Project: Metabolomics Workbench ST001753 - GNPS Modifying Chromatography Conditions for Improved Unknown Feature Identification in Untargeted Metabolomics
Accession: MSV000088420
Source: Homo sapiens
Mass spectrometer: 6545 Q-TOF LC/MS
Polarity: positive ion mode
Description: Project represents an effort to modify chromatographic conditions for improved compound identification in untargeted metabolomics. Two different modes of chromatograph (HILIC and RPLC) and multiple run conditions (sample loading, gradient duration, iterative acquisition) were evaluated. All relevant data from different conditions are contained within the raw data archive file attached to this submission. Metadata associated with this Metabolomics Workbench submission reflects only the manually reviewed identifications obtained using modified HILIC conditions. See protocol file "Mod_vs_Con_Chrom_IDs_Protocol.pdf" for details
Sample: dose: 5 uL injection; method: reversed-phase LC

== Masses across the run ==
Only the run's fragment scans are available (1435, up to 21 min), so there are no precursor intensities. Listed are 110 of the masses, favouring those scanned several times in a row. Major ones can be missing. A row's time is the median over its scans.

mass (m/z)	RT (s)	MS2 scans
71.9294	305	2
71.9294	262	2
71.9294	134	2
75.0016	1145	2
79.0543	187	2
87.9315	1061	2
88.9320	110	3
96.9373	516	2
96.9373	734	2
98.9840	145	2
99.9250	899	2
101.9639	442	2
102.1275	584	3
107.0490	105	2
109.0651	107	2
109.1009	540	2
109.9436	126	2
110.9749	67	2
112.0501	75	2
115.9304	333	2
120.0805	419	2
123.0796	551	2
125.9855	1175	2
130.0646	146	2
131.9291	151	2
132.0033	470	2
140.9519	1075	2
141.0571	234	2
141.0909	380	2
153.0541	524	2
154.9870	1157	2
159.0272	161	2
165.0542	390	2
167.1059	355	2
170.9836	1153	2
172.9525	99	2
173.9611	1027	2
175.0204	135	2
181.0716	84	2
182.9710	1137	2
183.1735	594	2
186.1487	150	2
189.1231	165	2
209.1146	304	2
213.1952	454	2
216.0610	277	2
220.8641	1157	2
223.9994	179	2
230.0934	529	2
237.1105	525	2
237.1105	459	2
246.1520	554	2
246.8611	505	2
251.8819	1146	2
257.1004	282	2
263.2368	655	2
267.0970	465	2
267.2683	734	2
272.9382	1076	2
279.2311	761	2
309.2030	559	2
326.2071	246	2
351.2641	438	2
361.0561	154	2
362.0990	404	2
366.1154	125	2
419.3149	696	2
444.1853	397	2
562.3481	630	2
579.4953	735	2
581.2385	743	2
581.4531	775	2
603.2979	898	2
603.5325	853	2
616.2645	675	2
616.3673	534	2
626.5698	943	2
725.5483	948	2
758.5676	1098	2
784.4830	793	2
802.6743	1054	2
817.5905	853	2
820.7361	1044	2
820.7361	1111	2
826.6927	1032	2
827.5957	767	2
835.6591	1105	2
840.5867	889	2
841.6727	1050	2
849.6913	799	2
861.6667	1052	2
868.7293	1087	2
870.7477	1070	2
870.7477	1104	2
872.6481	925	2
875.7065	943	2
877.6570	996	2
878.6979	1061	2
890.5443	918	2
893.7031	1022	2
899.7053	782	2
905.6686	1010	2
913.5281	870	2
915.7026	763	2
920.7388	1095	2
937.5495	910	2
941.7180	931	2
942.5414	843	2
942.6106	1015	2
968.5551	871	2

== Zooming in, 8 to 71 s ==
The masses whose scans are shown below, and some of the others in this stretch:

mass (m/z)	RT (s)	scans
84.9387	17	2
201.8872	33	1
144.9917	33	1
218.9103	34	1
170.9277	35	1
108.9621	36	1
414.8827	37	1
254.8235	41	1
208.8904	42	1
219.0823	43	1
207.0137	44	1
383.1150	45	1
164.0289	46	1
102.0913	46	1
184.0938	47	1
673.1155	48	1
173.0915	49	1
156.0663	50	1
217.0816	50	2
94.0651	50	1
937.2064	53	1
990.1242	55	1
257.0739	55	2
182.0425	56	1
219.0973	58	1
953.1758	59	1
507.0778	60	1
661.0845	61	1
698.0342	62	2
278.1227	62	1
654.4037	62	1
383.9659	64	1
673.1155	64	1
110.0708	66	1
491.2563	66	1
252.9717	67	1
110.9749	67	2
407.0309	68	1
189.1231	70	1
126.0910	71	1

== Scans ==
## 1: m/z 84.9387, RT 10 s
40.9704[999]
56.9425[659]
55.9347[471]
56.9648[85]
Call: Likely inorganic or metal-containing ion. Estimated probability 0.80.

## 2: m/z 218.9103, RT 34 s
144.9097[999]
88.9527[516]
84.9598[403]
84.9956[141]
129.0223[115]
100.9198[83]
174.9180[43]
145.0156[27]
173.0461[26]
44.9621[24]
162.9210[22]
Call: Likely inorganic or metal-containing ion. Estimated probability 0.80.

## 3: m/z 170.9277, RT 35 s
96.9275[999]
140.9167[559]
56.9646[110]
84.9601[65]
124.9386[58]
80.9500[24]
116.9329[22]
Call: Likely inorganic or metal-containing ion. Estimated probability 0.80.

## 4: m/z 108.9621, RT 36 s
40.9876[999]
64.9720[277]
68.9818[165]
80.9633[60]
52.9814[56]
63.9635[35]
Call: Likely inorganic or metal-containing ion. Estimated probability 0.80.

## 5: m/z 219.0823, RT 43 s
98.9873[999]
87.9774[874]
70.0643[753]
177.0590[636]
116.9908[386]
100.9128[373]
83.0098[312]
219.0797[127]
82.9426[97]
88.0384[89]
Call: Formula: undetermined. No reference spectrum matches.

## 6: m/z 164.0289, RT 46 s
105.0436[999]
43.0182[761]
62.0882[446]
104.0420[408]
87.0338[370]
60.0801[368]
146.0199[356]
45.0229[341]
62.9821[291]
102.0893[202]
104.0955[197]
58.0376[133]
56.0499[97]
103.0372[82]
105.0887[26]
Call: Formula: undetermined. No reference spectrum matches.

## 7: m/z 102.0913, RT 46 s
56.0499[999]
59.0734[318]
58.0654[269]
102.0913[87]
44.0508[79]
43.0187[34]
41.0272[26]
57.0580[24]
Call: The ion is C5H12NO+. Estimated probability 1.00.
Assigned peaks:
- 56.0499 C3H6N+ (C2H6O lost)
- 58.0654 C3H8N+ (C2H4O lost)
- 102.0913 C5H12NO+ precursor

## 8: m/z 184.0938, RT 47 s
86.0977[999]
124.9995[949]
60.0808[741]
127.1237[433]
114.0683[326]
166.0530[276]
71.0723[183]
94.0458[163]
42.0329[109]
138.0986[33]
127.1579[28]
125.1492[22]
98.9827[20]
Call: Fragments with one fitting formula: 60.0808 C3H10N+, 42.0329 C2H4N+. Formula: undetermined. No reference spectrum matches.

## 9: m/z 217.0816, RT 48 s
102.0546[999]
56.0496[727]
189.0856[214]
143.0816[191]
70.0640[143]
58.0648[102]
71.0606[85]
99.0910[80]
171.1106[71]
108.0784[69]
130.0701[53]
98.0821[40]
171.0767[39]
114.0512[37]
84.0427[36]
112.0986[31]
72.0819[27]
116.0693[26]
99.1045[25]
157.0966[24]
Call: Likely formula C8H12N2O5 ([M+H]+, ion C8H13N2O5+). Estimated probability 0.78. Likely class: Carboxylic acids and derivatives.
Assigned peaks:
- 56.0496 C3H6N+ (C5H7NO5 lost)
- 58.0648 C3H8N+ (C5H5NO5 lost)
- 70.0640 C4H8N+ (C4H5NO5 lost)
- 71.0606 C3H7N2+ (C5H6O5 lost)
- 99.0910 C5H11N2+ (C3H2O5 lost)
- 102.0546 C4H8NO2+ (C4H5NO3 lost)
- 143.0816 C6H11N2O2+ (C2H2O3 lost)
- 189.0856 C7H13N2O4+ (CO lost)
Ranked candidates:
- 2-[4-(carboxymethyl)-3-oxopiperazin-1-yl]acetic acid, O=C(O)CN1CCN(CC(=O)O)C(=O)C1 as [M+H]+, p=29%
- Ethylenediaminetriacetic acid, O=C(O)CNCCN(CC(=O)O)CC(=O)O as [M+H-H2O]+, p=18%
- other, p=53%

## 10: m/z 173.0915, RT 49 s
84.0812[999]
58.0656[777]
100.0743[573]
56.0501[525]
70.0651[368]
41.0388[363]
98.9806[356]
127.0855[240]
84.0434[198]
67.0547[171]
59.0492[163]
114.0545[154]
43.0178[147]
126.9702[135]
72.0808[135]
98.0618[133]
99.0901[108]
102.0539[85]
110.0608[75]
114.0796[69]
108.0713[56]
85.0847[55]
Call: Likely formula C7H12N2O3 ([M+H]+, ion C7H13N2O3+). Estimated probability 0.83.
Assigned peaks:
- 41.0388 C3H5+ (C4H8N2O3 lost)
- 43.0178 C2H3O+ (C5H10N2O2 lost)
- 56.0501 C3H6N+ (C4H7NO3 lost)
- 58.0656 C3H8N+ (C4H5NO3 lost)
- 59.0492 C3H7O+ (C4H6N2O2 lost)
- 67.0547 C5H7+ (C2H6N2O3 lost)
- 70.0651 C4H8N+ (C3H5NO3 lost)
- 72.0808 C4H10N+ (C3H3NO3 lost)
- 84.0434 C4H6NO+ (C3H7NO2 lost)
- 84.0812 C5H10N+ (C2H3NO3 lost)
- 102.0539 C4H8NO2+ (C3H5NO lost)
- 110.0608 C6H8NO+ (CH5NO2 lost)
- 114.0545 C5H8NO2+ (C2H5NO lost)
- 127.0855 C6H11N2O+ (CH2O2 lost)

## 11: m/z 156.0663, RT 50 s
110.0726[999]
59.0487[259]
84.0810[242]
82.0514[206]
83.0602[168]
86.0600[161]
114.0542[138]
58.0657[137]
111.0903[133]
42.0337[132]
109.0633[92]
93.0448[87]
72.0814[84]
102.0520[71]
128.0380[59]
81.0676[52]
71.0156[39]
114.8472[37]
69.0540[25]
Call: Tentative composition C7H10NO3+.

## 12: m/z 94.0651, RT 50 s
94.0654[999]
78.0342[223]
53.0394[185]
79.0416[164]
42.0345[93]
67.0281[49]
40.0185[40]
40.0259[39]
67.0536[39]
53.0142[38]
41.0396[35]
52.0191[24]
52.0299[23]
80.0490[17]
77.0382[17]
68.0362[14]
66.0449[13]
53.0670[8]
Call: The ion is C6H8N+. Estimated probability 1.00. Likely class: Pyridines and derivatives.
Assigned peaks:
- 40.0185 C2H2N+ (C4H6 lost)
- 41.0396 C3H5+ (C3H3N lost)
- 42.0345 C2H4N+ (C4H4 lost)
- 52.0191 C3H2N+ (C3H6 lost)
- 53.0394 C4H5+ (C2H3N lost)
- 67.0536 C5H7+ (HCN lost)
- 77.0382 C6H5+ (NH3 lost)
- 78.0342 C5H4N+ (CH4 lost)
- 79.0416 C5H5N+•
- 80.0490 C5H6N+ (CH2 lost)
- 94.0654 C6H8N+ precursor
Ranked candidates:
- N-Methylpyridinium, C[n+]1ccccc1 as [M]+, p=44%
- 2-Methylpyridine, Cc1ccccn1 as [M+H]+, p=6%
- other, p=50%

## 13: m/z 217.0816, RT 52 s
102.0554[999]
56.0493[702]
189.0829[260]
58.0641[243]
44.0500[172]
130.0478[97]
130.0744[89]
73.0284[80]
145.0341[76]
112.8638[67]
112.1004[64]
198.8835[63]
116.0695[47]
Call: Likely formula C8H12N2O5 ([M+H]+, ion C8H13N2O5+). Estimated probability 0.93. Likely class: Carboxylic acids and derivatives.
Assigned peaks:
- 44.0500 C2H6N+ (C6H7NO5 lost)
- 56.0493 C3H6N+ (C5H7NO5 lost)
- 58.0641 C3H8N+ (C5H5NO5 lost)
- 73.0284 C3H5O2+ (C5H8N2O3 lost)
- 102.0554 C4H8NO2+ (C4H5NO3 lost)
- 116.0695 C5H10NO2+ (C3H3NO3 lost)
Ranked candidates:
- 2-[4-(carboxymethyl)-3-oxopiperazin-1-yl]acetic acid, O=C(O)CN1CCN(CC(=O)O)C(=O)C1 as [M+H]+, p=39%
- Ethylenediaminetriacetic acid, O=C(O)CNCCN(CC(=O)O)CC(=O)O as [M+H-H2O]+, p=10%
- other, p=51%

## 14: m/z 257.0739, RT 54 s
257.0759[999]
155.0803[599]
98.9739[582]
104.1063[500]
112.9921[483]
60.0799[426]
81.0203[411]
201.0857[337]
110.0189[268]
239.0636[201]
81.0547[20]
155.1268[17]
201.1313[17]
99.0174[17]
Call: Losses from the precursor: H2O to 239.0636. Fragments with one fitting formula: 60.0799 C3H10N+. Formula: undetermined. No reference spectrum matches.

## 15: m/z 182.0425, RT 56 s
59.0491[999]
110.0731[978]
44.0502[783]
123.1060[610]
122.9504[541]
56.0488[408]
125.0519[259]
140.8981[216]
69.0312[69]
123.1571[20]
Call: Fragments with one fitting formula: 59.0491 C3H7O+, 56.0488 C3H6N+, 44.0502 C2H6N+. Formula: undetermined. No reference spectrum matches.

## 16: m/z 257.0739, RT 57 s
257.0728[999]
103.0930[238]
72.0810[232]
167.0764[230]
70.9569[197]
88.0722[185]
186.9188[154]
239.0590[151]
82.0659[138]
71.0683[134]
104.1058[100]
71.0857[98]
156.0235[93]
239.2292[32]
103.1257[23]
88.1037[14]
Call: Fragments with one fitting formula: 72.0810 C4H10N+. Formula: undetermined. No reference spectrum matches.

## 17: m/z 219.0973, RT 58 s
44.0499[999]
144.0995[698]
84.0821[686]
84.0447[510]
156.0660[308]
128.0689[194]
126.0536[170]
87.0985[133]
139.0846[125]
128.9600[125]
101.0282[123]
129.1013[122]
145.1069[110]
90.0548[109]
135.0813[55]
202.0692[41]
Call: Likely formula C8H14N2O5 ([M+H]+, ion C8H15N2O5+). Estimated probability 0.82.
Assigned peaks:
- 44.0499 C2H6N+ (C6H9NO5 lost)
- 84.0447 C4H6NO+ (C4H9NO4 lost)
- 90.0548 C3H8NO2+ (C5H7NO3 lost)
- 126.0536 C6H8NO2+ (C2H7NO3 lost)
- 129.1013 C6H13N2O+ (C2H2O4 lost)
- 156.0660 C7H10NO3+ (CH5NO2 lost)
- 202.0692 C8H12NO5+ (NH3 lost)
Ranked candidates for C8H14N2O5 [M+H]+:
- CC(NC(=O)CCC(N)C(=O)O)C(=O)O, p=31%
- N-lactoylglutamine, CC(O)C(=O)NC(CCC(N)=O)C(=O)O, p=4%
- other, p=65%

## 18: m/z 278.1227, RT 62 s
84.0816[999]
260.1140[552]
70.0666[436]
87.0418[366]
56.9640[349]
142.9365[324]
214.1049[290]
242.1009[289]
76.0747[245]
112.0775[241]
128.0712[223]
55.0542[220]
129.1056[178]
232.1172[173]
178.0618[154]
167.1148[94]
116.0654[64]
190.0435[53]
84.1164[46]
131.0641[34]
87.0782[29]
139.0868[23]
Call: Likely formula C11H19NO7 ([M+H]+, ion C11H20NO7+). Estimated probability 0.78. Likely class: Carboxylic acids and derivatives.
Assigned peaks:
- 55.0542 C4H7+
- 76.0747 C3H10NO+
- 84.0816 C5H10N+ (C6H10O7 lost)
- 128.0712 C6H10NO2+ (C5H10O5 lost)
- 178.0618 C10H10O3+•
- 232.1172 C10H18NO5+ (CH2O2 lost)
- 242.1009 C11H16NO5+ (2 H2O lost)
- 260.1140 C11H18NO6+ (H2O lost)

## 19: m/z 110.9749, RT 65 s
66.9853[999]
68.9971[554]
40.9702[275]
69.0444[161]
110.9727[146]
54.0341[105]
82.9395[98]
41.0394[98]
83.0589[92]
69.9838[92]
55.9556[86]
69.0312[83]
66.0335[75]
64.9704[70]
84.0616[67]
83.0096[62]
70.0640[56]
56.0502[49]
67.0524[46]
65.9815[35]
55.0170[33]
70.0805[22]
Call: Likely inorganic or metal-containing ion. Estimated probability 0.80.

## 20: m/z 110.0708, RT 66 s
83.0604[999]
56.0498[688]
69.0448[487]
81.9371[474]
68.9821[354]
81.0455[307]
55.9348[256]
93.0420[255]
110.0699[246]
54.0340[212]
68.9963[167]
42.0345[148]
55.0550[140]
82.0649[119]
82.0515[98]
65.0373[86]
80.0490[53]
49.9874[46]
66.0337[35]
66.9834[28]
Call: The ion is C5H8N3+. Estimated probability 1.00.
Assigned peaks:
- 42.0345 C2H4N+ (C3H4N2 lost)
- 54.0340 C3H4N+ (C2H4N2 lost)
- 55.0550 C4H7+ (CHN3 lost)
- 56.0498 C3H6N+ (C2H2N2 lost)
- 69.0448 C3H5N2+ (C2H3N lost)
- 81.0455 C4H5N2+ (CH3N lost)
- 83.0604 C4H7N2+ (HCN lost)
- 110.0699 C5H8N3+ precursor

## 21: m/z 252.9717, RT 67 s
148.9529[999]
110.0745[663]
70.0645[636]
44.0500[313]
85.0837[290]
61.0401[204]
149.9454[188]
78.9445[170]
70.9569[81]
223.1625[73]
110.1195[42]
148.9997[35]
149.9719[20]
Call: Fragments with one fitting formula: 44.0500 C2H6N+. Formula: undetermined. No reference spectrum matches.

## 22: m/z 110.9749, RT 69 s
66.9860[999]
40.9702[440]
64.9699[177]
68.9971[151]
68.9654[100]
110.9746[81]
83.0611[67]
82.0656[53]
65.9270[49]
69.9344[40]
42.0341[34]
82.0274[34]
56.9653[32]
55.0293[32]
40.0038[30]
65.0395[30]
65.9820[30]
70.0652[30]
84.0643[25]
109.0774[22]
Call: Likely inorganic or metal-containing ion. Estimated probability 0.80.

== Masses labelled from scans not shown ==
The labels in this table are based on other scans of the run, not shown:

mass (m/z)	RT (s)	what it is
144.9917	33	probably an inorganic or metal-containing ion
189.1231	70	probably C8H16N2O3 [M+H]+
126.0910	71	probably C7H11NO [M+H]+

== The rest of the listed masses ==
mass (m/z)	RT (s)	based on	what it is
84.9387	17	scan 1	probably an inorganic or metal-containing ion
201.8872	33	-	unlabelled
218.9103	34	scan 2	probably an inorganic or metal-containing ion
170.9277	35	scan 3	probably an inorganic or metal-containing ion
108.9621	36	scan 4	probably an inorganic or metal-containing ion
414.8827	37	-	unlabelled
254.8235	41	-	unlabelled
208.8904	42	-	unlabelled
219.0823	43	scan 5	unlabelled
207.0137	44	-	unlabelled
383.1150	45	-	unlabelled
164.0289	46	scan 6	unlabelled
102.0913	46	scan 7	C5H12NO+
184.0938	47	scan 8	unlabelled
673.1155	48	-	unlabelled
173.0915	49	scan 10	probably C7H12N2O3 [M+H]+
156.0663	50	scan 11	tentatively C7H10NO3+
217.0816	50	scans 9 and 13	probably C8H12N2O5 [M+H]+
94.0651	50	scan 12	C6H8N+
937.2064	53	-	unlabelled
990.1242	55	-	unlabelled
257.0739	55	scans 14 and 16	unlabelled
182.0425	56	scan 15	unlabelled
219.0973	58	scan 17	probably C8H14N2O5 [M+H]+
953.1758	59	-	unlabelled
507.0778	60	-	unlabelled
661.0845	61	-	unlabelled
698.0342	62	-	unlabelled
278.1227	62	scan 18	probably C11H19NO7 [M+H]+
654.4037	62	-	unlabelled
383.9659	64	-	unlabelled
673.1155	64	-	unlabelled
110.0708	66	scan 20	C5H8N3+
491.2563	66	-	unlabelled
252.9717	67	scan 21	unlabelled
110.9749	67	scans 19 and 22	probably an inorganic or metal-containing ion
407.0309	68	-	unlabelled